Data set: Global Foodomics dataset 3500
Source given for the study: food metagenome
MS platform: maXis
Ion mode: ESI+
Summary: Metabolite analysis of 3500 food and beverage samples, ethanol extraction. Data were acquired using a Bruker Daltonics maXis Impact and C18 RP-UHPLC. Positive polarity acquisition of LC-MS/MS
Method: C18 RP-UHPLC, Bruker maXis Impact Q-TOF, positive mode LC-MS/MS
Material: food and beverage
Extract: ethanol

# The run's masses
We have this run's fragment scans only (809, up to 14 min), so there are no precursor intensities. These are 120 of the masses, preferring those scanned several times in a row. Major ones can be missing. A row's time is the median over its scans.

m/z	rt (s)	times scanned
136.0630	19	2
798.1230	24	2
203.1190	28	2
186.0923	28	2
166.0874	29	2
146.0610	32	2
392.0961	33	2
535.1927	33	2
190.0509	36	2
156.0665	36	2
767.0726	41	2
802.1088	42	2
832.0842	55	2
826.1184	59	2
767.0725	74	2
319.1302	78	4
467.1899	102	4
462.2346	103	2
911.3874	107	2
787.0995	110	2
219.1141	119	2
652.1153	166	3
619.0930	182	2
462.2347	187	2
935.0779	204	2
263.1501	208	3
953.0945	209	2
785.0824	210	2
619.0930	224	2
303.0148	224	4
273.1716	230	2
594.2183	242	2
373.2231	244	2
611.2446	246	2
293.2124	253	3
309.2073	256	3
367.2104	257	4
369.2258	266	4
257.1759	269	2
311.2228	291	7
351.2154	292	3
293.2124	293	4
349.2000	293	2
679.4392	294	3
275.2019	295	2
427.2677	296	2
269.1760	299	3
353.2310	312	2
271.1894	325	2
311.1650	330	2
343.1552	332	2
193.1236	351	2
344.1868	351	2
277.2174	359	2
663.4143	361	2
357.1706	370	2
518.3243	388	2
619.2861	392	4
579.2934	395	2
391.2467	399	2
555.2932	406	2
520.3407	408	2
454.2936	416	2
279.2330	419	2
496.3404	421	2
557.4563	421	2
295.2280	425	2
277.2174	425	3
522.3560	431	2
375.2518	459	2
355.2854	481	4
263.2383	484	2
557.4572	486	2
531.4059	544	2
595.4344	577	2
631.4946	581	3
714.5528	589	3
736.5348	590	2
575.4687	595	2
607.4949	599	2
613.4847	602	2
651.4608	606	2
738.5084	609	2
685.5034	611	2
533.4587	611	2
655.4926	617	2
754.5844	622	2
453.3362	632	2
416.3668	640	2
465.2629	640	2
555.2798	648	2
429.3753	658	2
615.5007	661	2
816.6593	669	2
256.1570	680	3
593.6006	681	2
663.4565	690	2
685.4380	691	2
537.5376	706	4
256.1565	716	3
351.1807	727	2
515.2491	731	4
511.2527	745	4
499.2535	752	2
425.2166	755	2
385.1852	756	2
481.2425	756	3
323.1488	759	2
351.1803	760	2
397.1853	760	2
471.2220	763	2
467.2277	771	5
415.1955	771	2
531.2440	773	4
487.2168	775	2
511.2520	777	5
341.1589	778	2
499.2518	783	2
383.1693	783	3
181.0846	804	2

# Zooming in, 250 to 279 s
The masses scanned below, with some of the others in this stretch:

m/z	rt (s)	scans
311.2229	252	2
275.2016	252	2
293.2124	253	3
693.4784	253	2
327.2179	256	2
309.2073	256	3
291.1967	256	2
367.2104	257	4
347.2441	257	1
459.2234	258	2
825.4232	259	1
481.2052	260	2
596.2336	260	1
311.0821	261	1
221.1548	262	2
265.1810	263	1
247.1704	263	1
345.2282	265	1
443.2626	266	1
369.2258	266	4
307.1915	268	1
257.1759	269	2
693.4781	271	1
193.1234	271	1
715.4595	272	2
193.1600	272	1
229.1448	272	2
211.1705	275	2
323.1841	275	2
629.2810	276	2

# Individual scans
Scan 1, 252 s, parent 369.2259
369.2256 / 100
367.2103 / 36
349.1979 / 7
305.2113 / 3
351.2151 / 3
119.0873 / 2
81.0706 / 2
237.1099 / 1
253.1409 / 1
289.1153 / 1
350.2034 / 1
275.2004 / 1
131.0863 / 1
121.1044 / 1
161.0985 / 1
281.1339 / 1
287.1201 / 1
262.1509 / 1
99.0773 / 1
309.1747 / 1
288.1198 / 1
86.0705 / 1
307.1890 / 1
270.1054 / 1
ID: Best ion formula, uncertain: C18H34NaO6+. A better scan would help confirm this.

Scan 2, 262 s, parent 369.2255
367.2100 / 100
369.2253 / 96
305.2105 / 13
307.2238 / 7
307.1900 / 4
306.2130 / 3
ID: Best ion formula, uncertain: C18H34NaO6+.

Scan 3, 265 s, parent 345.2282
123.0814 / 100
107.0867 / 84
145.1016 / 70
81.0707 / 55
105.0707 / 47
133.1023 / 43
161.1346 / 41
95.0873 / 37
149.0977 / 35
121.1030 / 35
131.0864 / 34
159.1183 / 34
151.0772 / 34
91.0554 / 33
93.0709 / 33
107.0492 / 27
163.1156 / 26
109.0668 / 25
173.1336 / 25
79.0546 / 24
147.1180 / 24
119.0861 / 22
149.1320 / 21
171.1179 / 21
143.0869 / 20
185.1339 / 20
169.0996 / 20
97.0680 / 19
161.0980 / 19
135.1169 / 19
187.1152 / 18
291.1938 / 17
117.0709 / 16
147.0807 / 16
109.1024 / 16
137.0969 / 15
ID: Best ion formula, uncertain: C18H33O6+. Confidence 0.68.

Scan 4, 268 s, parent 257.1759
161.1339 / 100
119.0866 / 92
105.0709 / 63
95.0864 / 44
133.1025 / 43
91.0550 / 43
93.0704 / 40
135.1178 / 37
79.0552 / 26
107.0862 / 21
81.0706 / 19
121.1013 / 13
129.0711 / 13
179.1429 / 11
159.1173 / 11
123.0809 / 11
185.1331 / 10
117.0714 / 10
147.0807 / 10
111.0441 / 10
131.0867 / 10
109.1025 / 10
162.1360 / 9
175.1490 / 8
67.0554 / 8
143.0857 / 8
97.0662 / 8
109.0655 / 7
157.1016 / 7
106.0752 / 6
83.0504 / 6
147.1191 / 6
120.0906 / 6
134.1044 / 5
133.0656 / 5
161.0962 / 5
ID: Fragment formulas: 161.1339 C12H17+, 119.0866 C9H11+. Likely formula C14H24O4 ([M+H]+, ion C14H25O4+). Confidence 0.99.

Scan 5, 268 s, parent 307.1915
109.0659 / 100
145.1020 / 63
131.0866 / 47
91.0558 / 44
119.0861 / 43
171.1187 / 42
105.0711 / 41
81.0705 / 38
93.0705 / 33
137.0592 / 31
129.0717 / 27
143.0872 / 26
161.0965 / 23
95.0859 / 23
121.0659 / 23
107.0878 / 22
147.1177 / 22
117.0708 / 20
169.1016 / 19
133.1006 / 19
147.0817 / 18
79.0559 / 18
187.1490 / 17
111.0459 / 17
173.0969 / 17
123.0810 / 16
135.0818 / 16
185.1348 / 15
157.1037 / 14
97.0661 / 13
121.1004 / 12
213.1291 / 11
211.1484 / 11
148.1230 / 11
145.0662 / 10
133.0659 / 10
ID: Likely formula C18H26O4 ([M+H]+, ion C18H27O4+). Confidence 0.90.

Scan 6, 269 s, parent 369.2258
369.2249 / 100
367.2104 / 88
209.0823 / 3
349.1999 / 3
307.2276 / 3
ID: Unassigned.

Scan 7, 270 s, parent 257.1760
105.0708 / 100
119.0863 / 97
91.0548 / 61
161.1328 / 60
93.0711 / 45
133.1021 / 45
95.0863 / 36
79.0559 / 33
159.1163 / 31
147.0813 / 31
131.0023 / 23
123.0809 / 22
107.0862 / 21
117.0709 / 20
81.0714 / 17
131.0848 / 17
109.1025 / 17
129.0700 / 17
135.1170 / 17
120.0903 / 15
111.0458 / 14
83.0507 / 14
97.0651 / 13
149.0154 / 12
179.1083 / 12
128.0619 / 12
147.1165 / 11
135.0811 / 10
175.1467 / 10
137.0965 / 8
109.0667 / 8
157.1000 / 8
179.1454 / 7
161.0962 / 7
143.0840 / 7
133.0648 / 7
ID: Likely formula C14H24O4 ([M+H]+, ion C14H25O4+). Confidence 0.98.

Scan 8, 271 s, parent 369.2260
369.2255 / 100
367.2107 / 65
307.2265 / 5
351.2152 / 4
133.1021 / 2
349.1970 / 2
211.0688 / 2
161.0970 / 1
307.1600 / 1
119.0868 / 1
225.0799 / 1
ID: Best ion formula, uncertain: C18H34NaO6+.

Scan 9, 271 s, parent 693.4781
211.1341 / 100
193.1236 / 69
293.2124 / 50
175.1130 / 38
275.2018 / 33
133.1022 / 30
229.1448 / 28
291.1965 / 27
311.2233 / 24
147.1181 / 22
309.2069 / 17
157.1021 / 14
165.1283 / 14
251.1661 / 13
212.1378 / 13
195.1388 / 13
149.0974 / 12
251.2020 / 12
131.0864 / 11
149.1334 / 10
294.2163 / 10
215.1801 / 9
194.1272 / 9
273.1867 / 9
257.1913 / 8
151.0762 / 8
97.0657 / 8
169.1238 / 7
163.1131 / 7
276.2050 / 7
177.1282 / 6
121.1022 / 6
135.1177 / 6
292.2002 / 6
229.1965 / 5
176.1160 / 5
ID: Candidate ion formulas, none certain: C36H69O12+ 0.16; C43H65O7+ 0.11. Fragments with one fitting formula: 157.1021 C12H13+, 149.1334 C11H17+, 147.1181 C11H15+, 133.1022 C10H13+, 131.0864 C10H11+.

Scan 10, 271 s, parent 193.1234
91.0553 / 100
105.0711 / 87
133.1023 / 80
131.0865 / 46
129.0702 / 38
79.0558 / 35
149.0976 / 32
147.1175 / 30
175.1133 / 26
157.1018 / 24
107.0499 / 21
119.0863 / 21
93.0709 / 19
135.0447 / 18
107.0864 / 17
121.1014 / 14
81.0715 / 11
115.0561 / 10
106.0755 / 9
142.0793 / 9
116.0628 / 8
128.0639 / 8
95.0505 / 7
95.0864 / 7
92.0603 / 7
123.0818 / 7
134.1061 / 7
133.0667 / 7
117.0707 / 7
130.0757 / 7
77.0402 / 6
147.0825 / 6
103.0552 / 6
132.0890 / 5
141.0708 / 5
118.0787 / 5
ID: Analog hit: acremine A | CC(C)(O)C=CC1=CC(=O)C(C)(O)CC1O | [M+H-H2O]+ | delta -15.9949 | -O. Ion formula C12H17O2+. Treat the relationship as a lead only.

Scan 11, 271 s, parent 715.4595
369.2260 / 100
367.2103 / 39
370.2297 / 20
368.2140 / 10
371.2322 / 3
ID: Candidate ion formulas, none certain: C38H68O10P+ 0.11.

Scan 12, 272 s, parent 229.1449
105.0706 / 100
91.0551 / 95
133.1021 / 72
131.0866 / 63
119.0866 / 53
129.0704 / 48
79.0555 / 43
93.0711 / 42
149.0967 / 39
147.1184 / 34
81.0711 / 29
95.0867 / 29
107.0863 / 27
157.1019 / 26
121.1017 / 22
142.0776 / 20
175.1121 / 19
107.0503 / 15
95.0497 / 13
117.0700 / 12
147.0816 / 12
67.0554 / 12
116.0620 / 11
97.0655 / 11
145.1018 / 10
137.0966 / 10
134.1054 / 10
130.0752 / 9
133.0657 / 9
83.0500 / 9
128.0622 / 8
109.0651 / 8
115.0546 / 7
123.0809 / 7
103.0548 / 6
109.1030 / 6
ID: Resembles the [M+H]+ spectrum of 12-hydroxyjasmonic acid (O=C(O)CC1CCC(=O)C1CC=CCCO, m/z 227.1278); the precursor differs by +H2. Likely C12H20O4, observed as [M+H]+. Treat the relationship as a lead only.

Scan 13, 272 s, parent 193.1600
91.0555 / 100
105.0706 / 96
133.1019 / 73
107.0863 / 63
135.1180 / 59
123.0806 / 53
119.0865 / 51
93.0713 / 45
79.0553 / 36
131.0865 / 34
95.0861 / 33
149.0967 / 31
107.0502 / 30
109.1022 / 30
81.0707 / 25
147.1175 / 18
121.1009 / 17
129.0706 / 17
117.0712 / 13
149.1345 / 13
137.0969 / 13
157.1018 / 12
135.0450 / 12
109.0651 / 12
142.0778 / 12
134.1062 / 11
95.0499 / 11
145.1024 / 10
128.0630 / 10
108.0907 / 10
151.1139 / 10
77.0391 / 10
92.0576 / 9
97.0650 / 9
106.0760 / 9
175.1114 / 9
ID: Ion formula C13H21O+; adduct and structure open. Confidence 0.99.

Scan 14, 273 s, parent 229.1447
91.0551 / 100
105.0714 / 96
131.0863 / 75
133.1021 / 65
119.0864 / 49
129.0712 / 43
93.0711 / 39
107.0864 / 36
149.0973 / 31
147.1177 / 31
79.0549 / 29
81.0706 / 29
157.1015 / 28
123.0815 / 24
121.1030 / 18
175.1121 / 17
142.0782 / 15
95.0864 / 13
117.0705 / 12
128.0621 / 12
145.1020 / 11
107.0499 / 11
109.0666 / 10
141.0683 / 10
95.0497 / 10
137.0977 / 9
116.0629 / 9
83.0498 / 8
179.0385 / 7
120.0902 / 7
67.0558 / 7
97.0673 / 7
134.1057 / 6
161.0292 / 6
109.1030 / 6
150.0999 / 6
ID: Ion formula C12H21O4+; adduct and structure open. Confidence 1.00.

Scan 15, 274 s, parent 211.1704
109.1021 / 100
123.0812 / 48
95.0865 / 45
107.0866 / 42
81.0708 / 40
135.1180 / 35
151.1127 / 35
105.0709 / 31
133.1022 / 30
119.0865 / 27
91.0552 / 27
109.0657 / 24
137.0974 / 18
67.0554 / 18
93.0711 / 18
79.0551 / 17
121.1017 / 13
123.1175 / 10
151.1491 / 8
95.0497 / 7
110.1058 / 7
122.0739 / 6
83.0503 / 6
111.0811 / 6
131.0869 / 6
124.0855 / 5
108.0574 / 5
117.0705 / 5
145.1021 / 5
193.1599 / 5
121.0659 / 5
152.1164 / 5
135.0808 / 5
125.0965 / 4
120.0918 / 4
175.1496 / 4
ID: Likely formula C13H22O2 ([M+H]+, ion C13H23O2+). Confidence 0.80.

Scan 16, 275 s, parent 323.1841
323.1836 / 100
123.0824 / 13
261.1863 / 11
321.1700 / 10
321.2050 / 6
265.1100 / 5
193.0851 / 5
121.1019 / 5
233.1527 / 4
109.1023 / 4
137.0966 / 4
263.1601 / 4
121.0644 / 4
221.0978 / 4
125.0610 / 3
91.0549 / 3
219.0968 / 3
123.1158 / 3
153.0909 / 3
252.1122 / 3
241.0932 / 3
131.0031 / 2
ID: Fragments with one fitting formula: 125.0610 C7H9O2+, 121.1019 C9H13+, 109.1023 C8H13+, 91.0549 C7H7+. Possible markers: 91.0549 (benzyl or tropylium).

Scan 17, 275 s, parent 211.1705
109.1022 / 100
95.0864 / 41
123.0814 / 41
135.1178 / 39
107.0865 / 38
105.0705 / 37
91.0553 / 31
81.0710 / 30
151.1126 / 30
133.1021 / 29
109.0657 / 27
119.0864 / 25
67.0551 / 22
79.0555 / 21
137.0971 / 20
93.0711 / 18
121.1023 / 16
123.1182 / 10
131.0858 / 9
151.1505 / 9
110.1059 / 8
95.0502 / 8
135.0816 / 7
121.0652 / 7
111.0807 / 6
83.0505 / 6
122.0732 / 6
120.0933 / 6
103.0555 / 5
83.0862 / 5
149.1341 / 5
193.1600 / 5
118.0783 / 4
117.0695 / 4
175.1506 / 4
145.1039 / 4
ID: Ion formula C13H23O2+; adduct and structure open. Confidence 1.00.

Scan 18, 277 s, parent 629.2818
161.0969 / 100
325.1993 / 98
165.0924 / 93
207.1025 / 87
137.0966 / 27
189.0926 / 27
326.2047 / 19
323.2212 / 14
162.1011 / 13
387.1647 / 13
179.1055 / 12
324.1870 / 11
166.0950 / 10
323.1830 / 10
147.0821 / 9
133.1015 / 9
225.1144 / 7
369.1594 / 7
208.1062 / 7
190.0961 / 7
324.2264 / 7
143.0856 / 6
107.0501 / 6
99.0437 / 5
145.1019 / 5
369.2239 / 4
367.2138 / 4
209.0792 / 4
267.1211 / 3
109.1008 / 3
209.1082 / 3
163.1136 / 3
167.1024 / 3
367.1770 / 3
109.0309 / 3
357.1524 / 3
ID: Best ion formula, uncertain: C30H45O14+. A better scan would help confirm this. Confidence 0.78.

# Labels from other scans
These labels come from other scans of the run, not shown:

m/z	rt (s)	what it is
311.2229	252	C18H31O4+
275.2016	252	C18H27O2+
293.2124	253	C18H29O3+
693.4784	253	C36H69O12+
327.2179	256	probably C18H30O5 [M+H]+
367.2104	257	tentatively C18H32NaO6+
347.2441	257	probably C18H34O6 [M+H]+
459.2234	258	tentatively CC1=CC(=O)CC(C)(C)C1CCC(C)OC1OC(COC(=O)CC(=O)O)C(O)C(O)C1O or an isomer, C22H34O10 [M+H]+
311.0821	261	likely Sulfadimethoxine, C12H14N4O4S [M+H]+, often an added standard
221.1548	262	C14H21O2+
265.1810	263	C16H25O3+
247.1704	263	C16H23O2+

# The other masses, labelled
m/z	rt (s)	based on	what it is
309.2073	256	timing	probably [M+H-H2O]+ of the molecule that gives 327.2179 (C18H30O5)
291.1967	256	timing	probably [M+H-2H2O]+ of the molecule that gives 327.2179 (C18H30O5)
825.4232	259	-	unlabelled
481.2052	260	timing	probably [M+Na]+ of the molecule that gives 459.2234 (C22H34O10)
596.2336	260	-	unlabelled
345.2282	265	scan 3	tentatively C18H33O6+
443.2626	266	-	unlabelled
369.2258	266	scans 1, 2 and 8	tentatively C18H34NaO6+
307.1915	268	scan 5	probably C18H26O4 [M+H]+
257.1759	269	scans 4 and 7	probably C14H24O4 [M+H]+
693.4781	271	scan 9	unlabelled
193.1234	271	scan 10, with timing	probably [M+H-2H2O]+ of the molecule that gives 229.1448 (C12H20O4)
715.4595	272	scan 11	unlabelled
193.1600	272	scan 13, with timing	probably [M+H-H2O]+ of the molecule that gives 211.1705 (C13H22O2)
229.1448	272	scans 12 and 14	probably C12H20O4 [M+H]+
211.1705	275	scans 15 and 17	probably C13H22O2 [M+H]+
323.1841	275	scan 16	unlabelled
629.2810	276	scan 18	tentatively C30H45O14+

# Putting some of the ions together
- At 256 s, 3 masses probably come from one molecule, C18H30O5: 327.2179 [M+H]+, 309.2073 [M+H-H2O]+ and 291.1967 [M+H-2H2O]+.
- At 258 s, 2 masses probably come from one molecule, tentatively CC1=CC(=O)CC(C)(C)C1CCC(C)OC1OC(COC(=O)CC(=O)O)C(O)C(O)C1O or an isomer (C22H34O10): 459.2234 [M+H]+ and 481.2052 [M+Na]+.
- At 272 s, 2 masses probably come from one molecule, C12H20O4: 229.1448 [M+H]+ and 193.1234 [M+H-2H2O]+.
- At 275 s, 2 masses probably come from one molecule, C13H22O2: 211.1705 [M+H]+ and 193.1600 [M+H-H2O]+.